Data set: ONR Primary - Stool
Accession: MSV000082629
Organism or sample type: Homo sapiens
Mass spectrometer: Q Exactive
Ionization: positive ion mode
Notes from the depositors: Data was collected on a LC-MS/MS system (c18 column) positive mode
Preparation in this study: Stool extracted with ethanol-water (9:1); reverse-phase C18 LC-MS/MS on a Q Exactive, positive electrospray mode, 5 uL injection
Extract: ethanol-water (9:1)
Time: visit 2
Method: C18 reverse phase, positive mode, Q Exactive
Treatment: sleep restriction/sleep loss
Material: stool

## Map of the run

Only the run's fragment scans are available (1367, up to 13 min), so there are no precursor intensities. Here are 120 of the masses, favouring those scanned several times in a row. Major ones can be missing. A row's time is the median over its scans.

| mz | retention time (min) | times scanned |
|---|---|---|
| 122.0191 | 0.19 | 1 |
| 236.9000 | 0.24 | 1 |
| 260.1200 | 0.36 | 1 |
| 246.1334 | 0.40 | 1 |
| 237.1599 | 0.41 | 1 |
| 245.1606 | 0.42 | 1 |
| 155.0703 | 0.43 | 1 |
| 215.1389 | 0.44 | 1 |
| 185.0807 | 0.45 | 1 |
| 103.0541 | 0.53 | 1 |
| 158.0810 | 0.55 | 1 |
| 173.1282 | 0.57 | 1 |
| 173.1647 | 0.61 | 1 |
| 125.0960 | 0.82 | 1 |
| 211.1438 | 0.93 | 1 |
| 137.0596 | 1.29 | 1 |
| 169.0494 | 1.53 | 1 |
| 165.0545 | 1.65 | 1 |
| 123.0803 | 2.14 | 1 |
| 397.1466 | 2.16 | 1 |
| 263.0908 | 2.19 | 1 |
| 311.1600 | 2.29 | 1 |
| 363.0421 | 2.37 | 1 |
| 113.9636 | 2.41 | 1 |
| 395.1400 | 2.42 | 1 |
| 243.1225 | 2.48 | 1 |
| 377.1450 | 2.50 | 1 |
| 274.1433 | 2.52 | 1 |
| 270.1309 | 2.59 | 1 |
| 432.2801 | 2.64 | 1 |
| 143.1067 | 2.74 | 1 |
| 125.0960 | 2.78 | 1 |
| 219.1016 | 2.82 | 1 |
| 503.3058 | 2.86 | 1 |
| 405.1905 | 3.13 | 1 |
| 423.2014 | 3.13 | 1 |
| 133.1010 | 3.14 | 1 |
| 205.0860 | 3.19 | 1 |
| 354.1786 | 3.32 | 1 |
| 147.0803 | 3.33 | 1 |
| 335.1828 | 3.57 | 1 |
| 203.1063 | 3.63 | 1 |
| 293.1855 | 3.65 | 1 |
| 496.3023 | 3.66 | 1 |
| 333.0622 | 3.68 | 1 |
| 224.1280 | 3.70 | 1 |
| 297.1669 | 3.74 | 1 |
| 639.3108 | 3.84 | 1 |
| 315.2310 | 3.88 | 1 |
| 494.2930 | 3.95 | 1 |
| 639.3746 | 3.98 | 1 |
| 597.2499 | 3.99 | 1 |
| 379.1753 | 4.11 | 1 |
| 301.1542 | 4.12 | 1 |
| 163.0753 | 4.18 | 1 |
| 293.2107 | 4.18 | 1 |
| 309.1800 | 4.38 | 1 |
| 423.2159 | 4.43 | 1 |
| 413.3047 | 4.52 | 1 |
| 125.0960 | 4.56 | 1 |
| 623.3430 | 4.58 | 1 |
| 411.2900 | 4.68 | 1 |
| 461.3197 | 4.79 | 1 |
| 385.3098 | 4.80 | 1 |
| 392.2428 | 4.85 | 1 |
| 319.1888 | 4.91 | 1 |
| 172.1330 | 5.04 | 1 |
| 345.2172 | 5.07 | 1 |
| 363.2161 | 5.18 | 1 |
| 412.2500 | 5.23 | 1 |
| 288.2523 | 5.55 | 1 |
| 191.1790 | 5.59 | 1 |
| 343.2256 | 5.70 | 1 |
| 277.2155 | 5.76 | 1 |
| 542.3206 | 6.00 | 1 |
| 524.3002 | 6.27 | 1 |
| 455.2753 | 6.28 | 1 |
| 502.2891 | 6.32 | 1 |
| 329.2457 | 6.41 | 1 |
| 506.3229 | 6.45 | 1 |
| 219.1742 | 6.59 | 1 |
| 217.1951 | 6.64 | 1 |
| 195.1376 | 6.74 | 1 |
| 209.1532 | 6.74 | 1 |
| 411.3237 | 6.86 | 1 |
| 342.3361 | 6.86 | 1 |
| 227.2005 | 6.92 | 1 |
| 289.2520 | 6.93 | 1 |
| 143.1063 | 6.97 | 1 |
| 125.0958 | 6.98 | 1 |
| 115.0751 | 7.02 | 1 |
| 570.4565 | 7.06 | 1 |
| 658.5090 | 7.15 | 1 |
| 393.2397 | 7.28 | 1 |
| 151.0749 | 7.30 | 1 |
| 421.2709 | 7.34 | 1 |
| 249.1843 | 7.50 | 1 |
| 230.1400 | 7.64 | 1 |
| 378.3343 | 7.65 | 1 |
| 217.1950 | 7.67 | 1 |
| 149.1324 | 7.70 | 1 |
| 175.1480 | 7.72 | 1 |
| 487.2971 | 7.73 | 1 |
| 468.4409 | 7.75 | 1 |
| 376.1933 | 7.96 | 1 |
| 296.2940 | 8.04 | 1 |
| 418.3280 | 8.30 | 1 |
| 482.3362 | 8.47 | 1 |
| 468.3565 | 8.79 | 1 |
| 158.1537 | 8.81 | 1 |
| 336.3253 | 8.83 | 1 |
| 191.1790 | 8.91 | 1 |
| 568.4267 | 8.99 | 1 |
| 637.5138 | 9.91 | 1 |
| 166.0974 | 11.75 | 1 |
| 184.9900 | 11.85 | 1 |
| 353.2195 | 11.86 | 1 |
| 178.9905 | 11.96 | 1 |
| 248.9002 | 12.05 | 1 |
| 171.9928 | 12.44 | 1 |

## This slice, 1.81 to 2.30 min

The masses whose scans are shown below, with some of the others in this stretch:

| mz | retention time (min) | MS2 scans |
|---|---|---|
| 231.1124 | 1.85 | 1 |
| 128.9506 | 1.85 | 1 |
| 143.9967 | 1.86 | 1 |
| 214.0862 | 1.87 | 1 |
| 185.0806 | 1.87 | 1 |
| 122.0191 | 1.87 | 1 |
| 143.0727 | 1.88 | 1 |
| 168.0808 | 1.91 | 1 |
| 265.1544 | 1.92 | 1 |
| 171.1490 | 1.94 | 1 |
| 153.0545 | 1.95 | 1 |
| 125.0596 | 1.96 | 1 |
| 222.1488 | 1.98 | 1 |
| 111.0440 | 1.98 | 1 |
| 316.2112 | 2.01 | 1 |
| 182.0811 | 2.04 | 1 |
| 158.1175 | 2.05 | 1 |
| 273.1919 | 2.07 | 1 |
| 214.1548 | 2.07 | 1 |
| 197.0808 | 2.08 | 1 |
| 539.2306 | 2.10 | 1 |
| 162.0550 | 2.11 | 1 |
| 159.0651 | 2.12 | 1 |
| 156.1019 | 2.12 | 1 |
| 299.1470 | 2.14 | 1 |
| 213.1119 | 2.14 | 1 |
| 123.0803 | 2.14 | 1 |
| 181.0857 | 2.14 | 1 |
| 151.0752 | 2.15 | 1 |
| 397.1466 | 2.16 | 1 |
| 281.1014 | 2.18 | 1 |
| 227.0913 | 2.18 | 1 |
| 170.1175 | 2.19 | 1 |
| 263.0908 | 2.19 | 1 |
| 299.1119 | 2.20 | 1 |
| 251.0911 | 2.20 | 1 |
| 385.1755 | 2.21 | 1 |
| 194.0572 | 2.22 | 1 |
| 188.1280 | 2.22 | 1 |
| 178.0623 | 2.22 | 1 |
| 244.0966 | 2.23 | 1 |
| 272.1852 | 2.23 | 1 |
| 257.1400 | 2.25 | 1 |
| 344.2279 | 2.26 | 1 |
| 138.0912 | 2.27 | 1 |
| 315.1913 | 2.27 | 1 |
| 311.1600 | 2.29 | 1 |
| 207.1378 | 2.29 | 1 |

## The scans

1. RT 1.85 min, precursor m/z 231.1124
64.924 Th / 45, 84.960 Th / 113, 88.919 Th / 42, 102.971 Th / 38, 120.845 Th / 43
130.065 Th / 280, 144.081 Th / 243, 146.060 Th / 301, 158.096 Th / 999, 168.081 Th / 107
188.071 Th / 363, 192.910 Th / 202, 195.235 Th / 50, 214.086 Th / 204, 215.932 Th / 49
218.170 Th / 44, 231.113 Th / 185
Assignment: Level 3: C13H14N2O2 | [M+H]+ | Tetrahydroharman-3-carboxylic acid or isomer | CC1NC(C(=O)O)Cc2c1[nH]c1ccccc21. (Harmala alkaloids).
Fragment ions:
  231.113 precursor
  214.086 C13H12NO2+
  188.071 C11H10NO2+
  168.081 C12H10N+
  158.096 C11H12N+
  146.060 C9H8NO+
  144.081 C10H10N+
  130.065 C9H8N+

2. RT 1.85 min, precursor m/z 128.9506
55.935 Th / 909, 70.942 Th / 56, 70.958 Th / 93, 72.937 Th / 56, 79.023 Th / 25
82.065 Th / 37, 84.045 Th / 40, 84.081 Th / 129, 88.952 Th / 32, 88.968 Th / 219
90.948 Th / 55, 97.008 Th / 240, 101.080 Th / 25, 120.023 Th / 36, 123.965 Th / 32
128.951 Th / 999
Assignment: Reads as inorganic or metal-containing ion. (p = 0.80)

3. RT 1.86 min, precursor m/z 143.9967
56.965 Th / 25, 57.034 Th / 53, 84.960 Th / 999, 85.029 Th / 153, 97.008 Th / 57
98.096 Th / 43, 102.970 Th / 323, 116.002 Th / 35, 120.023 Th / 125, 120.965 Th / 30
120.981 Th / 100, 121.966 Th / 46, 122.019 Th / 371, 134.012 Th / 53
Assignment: Unknown.

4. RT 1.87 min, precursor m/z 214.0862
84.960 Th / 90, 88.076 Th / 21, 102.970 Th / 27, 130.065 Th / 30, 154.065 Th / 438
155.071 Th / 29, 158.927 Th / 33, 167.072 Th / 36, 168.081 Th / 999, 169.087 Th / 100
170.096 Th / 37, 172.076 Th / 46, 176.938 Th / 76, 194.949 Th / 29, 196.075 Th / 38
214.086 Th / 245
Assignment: Elutes with scan 1, and together they fit one molecule, C13H14N2O2, as [M+H]+ there and [M+H-NH3]+ here. So this ion is probably C13H12NO2+.
Fragment ions:
  214.086 precursor
  172.076 C11H10NO+
  168.081 C12H10N+
  154.065 C11H8N+
Possible structures for C13H11NO2 [M+H]+ (probability):
  5-(1H-indol-3-yl)penta-2,4-dienoic acid, O=C(O)C=CC=Cc1c[nH]c2ccccc12: 7%
  2-(3H-pyrrolo[1,2-a]indol-3-yl)acetic acid, O=C(O)CC1C=Cn2c1cc1ccccc12: 5%
  none of these: 88%

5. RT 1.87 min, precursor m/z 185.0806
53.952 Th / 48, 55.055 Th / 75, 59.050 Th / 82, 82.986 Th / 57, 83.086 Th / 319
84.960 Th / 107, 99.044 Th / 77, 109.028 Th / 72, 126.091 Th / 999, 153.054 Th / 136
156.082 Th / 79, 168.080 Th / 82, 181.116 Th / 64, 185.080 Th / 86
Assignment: Ion formula probably C9H13O4+. Much of the strong signal is not assigned to this ion.

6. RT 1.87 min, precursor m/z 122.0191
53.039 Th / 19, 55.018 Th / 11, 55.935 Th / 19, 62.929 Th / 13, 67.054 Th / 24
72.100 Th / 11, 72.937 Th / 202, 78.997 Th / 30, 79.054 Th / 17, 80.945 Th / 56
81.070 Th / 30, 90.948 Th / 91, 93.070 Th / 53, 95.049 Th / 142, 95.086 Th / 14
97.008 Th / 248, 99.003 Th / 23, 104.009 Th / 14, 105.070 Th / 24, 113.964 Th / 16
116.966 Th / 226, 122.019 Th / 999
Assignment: Unassigned.

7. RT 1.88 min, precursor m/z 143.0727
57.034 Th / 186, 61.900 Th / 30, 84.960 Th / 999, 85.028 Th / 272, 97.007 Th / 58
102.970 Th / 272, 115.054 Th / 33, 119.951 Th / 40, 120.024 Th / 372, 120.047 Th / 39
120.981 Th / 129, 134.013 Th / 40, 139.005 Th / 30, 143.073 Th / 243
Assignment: Low-mass fragments fit 57.034 C3H5O+.

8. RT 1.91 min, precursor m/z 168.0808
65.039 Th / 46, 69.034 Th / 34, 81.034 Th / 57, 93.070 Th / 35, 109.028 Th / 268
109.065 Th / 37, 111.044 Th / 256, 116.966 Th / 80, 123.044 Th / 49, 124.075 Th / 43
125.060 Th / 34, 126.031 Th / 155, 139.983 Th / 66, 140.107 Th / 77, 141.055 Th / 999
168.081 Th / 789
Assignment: Ion formula probably C12H10N+. A better scan would help confirm this. Much of the strong signal is not assigned to this ion.

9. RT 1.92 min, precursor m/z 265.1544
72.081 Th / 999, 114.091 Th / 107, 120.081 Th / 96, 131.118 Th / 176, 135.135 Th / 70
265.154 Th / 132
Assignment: [M+H]+ of C14H20N2O3; a weak lead is Valylphenylalanine, CC(C)C(N)C(=O)NC(Cc1ccccc1)C(=O)O or something close to it. (p = 0.53). Class: Carboxylic acids and derivatives.
Fragment ions:
  265.154 precursor
  131.118 C6H15N2O+
  120.081 C8H10N+
  114.091 C6H12NO+
  72.081 C4H10N+
Possible structures for C14H20N2O3 [M+H]+ (probability):
  Valylphenylalanine, CC(C)C(N)C(=O)NC(Cc1ccccc1)C(=O)O: 49%
  none of these: 51%

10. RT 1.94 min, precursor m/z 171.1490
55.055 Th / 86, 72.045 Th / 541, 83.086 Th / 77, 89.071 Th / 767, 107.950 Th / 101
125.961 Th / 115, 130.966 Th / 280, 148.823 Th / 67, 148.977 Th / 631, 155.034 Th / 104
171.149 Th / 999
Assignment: Tentatively 3-Cyclohexyl-1,1-dimethylurea, CN(C)C(=O)NC1CCCCC1 (C9H18N2O, [M+H]+). (p = 0.59).
Fragment ions:
  171.149 precursor
  89.071 C3H9N2O+
  83.086 C6H11+
  72.045 C3H6NO+
  55.055 C4H7+
Possible structures for C9H18N2O [M+H]+ (probability):
  3-Cyclohexyl-1,1-dimethylurea, CN(C)C(=O)NC1CCCCC1: 59%
  none of these: 41%

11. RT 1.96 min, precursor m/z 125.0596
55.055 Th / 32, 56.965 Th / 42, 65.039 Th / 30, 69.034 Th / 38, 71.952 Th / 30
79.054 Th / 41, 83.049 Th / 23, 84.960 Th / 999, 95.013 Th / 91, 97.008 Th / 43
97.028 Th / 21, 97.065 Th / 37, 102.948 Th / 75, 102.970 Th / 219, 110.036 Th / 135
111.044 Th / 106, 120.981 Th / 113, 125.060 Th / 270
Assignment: C7H9O2+; most likely C7H8O2 as [M+H]+. No structure assigned. Much of the strong signal is not assigned to this ion.

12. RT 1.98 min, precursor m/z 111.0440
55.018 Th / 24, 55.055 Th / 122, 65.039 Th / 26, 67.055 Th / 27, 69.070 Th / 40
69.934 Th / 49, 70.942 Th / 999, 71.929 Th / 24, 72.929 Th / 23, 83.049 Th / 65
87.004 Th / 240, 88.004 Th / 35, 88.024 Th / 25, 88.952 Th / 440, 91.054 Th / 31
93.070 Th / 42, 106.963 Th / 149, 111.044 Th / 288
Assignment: C6H7O2+; most likely C6H6O2 as [M+H]+. No structure assigned. Much of the strong signal is not assigned to this ion.

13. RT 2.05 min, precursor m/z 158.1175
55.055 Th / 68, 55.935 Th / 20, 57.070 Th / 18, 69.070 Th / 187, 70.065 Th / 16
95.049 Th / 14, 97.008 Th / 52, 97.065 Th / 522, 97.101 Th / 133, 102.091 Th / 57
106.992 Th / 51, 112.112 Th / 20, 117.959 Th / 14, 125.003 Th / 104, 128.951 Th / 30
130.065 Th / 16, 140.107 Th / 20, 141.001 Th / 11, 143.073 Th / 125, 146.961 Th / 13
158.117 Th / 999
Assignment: Ion formula C8H16NO2+; adduct and structure open. (p = 1.00).
Fragment ions:
  158.117 precursor
  102.091 C5H12NO+
  97.101 C7H13+
  97.065 C6H9O+
  69.070 C5H9+
  55.055 C4H7+

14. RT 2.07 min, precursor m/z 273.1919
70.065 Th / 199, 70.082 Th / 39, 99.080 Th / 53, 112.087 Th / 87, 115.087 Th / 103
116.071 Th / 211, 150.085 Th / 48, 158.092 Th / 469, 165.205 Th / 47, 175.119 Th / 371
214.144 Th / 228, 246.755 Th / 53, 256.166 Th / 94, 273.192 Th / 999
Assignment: C12H25N4O3+; most likely C12H24N4O3 as [M+H]+. No structure assigned. (p = 0.97). Class: Carboxylic acids and derivatives.
Fragment ions:
  273.192 precursor
  256.166 C12H22N3O3+
  214.144 C11H20NO3+
  175.119 C6H15N4O2+
  158.092 C6H12N3O2+
  116.071 C5H10NO2+
  115.087 C5H11N2O+
  112.087 C5H10N3+
  99.080 C6H11O+
  70.065 C4H8N+

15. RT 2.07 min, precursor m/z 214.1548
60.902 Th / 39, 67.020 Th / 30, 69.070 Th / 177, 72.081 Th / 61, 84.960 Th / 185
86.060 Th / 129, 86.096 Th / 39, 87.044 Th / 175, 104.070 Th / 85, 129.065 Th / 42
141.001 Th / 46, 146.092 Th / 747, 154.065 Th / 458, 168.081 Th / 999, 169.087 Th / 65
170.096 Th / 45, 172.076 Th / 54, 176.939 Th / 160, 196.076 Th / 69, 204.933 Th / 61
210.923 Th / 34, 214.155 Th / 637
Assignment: Ion formula probably C10H20N3O2+. This spectrum alone may not be enough to confirm it.

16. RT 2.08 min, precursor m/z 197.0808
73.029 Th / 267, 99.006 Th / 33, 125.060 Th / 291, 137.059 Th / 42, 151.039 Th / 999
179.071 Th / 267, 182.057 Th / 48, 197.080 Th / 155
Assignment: Tentatively beta-Hydroxypropiovanillone, COc1cc(C(=O)CCO)ccc1O (C10H12O4, [M+H]+). (p = 0.57). Class: Organooxygen compounds.
Fragment ions:
  197.080 precursor
  179.071 C10H11O3+
  151.039 C8H7O3+
  137.059 C8H9O2+
  125.060 C7H9O2+
  73.029 C3H5O2+
Possible structures for C10H12O4 [M+H]+ (probability):
  beta-Hydroxypropiovanillone, COc1cc(C(=O)CCO)ccc1O: 57%
  3-hydroxy-1-(3-hydroxy-4-methoxyphenyl)propan-1-one, COc1ccc(C(=O)CCO)cc1O: 3%
  none of these: 40%

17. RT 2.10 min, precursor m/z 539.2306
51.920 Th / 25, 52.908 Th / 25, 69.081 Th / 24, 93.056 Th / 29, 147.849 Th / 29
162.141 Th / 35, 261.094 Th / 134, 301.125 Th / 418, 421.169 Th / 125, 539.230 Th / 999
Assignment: Candidate ion formulas, none certain: C27H39O9S+ 0.12.

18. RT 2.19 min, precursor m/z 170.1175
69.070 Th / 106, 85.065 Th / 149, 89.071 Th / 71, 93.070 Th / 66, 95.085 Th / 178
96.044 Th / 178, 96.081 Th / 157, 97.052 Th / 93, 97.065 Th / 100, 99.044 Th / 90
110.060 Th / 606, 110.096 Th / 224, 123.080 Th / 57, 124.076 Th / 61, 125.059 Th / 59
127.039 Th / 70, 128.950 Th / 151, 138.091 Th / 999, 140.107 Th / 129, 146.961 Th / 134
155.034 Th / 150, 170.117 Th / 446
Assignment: Ion formula C9H16NO2+; adduct and structure open. (p = 0.99).
Fragment ions:
  170.117 precursor
  140.107 C8H14NO+
  138.091 C8H12NO+
  125.059 C7H9O2+
  124.076 C7H10NO+
  123.080 C8H11O+
  110.096 C7H12N+
  110.060 C6H8NO+
  99.044 C5H7O2+
  97.065 C6H9O+
  96.081 C6H10N+
  96.044 C5H6NO+
  95.085 C7H11+
  93.070 C7H9+
  85.065 C5H9O+
  69.070 C5H9+

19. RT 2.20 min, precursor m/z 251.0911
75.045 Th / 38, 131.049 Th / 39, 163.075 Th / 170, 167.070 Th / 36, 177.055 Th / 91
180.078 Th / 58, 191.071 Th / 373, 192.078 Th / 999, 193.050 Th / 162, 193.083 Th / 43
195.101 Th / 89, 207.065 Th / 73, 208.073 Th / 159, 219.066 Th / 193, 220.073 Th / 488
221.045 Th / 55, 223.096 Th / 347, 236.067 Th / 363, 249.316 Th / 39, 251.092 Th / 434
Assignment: Ion formula C13H15O5+; adduct and structure open. (p = 1.00).
Fragment ions:
  251.092 precursor
  236.067 C12H12O5+•
  223.096 C12H15O4+
  221.045 C11H9O5+
  220.073 C12H12O4+•
  219.066 C12H11O4+
  208.073 C11H12O4+•
  207.065 C11H11O4+
  195.101 C11H15O3+
  193.050 C10H9O4+
  192.078 C11H12O3+•
  191.071 C11H11O3+
  177.055 C10H9O3+
  163.075 C10H11O2+

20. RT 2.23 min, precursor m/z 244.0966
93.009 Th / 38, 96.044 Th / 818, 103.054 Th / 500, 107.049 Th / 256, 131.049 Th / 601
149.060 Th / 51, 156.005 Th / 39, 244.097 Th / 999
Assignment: Ion formula C14H14NO3+; adduct and structure open. (p = 0.94). Class: Phenylpropanoic acids.
Fragment ions:
  244.097 precursor
  149.060 C9H9O2+
  131.049 C9H7O+
  107.049 C7H7O+
  103.054 C8H7+
  96.044 C5H6NO+

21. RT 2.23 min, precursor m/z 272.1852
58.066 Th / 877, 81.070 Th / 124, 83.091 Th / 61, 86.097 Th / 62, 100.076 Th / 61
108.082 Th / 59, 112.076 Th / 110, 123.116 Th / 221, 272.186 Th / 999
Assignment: C14H26NO4+; most likely C14H25NO4 as [M+H]+. No structure assigned. (p = 0.93). Class: Fatty Acyls.
Fragment ions:
  272.186 precursor
  123.116 C9H15+
  112.076 C6H10NO+
  108.082 C7H10N+
  100.076 C5H10NO+
  86.097 C5H12N+
  81.070 C6H9+
  58.066 C3H8N+
Possible structures for C14H25NO4 [M+H]+ (probability):
  COC(=O)CCC(=O)OC1CC(C)(C)NC(C)(C)C1: 25%
  CC1(C)CC(OC(=O)CCCC(=O)O)CC(C)(C)N1: 23%
  CC(CC(=O)OC1CC(C)(C)NC(C)(C)C1)C(=O)O: 4%
  none of these: 48%

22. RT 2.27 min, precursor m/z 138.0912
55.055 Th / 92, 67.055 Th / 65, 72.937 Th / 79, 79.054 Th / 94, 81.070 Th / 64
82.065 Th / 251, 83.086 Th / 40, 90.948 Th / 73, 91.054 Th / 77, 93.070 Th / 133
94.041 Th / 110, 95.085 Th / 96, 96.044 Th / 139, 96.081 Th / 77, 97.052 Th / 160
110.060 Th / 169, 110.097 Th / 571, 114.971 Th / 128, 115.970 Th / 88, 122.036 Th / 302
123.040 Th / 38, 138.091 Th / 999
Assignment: Ion formula C8H12NO+; adduct and structure open. (p = 0.99).
Fragment ions:
  138.091 precursor
  110.097 C7H12N+
  110.060 C6H8NO+
  96.081 C6H10N+
  96.044 C5H6NO+
  95.085 C7H11+
  94.041 C6H6O+•
  93.070 C7H9+
  91.054 C7H7+
  83.086 C6H11+
  82.065 C5H8N+
  81.070 C6H9+
  79.054 C6H7+
  67.055 C5H7+
  55.055 C4H7+

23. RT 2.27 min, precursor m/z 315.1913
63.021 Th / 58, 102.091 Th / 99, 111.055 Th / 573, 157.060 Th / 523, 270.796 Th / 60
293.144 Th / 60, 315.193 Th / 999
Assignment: Low-mass fragments fit 157.060 C6H9N2O3+, 111.055 C5H7N2O+, 102.091 C5H12NO+.

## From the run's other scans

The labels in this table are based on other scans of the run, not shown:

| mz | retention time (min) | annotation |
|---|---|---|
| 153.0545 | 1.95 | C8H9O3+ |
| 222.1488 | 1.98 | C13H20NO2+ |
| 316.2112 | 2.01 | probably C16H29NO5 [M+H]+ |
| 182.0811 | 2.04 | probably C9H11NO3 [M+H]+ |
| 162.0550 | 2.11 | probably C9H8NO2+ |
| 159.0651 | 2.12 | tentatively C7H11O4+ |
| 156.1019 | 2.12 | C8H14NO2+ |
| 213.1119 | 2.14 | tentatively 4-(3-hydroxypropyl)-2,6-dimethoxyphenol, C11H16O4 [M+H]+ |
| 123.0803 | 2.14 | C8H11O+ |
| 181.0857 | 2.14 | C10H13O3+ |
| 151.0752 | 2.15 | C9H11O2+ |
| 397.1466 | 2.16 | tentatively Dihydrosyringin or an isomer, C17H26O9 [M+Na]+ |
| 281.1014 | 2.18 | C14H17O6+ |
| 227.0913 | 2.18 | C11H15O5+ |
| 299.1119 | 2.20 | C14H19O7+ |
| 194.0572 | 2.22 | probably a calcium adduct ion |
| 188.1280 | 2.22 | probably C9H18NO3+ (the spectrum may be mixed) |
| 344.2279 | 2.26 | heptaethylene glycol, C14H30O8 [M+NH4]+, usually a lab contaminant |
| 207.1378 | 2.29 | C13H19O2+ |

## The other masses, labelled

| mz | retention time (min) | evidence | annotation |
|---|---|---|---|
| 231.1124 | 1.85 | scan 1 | tentatively Tetrahydroharman-3-carboxylic acid or an isomer, C13H14N2O2 [M+H]+ |
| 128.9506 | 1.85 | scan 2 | probably an inorganic or metal-containing ion |
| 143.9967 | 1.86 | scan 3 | unknown |
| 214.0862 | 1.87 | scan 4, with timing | probably [M+H-NH3]+ of the molecule that gives 231.1124 (tentatively Tetrahydroharman-3-carboxylic acid or an isomer) |
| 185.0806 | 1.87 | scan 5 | tentatively C9H13O4+ (the spectrum may be mixed) |
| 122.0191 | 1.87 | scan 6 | unknown |
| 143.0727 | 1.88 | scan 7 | unknown |
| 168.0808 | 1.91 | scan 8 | tentatively C12H10N+ (the spectrum may be mixed) |
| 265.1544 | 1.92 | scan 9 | tentatively Valylphenylalanine or an isomer, C14H20N2O3 [M+H]+ |
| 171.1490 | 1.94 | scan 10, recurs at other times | tentatively 3-Cyclohexyl-1,1-dimethylurea, C9H18N2O [M+H]+ (perhaps background, or a peak's tail) |
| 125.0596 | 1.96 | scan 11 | probably C7H8O2 [M+H]+ (the spectrum may be mixed) |
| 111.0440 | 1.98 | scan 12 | probably C6H6O2 [M+H]+ (the spectrum may be mixed) |
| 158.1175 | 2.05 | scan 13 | C8H16NO2+ |
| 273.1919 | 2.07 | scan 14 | probably C12H24N4O3 [M+H]+ |
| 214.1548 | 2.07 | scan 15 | tentatively C10H20N3O2+ |
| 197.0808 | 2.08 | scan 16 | tentatively beta-Hydroxypropiovanillone, C10H12O4 [M+H]+ |
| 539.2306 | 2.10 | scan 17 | unknown |
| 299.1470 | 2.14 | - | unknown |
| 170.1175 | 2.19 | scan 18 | C9H16NO2+ |
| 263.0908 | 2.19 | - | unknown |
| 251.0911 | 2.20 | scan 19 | C13H15O5+ |
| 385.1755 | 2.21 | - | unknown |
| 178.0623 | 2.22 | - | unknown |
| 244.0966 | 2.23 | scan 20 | C14H14NO3+ |
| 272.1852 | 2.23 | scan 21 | probably C14H25NO4 [M+H]+ |
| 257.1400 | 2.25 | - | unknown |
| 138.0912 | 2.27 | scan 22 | C8H12NO+ |
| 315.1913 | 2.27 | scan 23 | unknown |
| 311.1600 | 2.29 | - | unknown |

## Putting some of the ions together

- At 1.85 min, 2 masses probably come from one molecule, tentatively Tetrahydroharman-3-carboxylic acid or an isomer (C13H14N2O2): 231.1124 [M+H]+ and 214.0862 [M+H-NH3]+.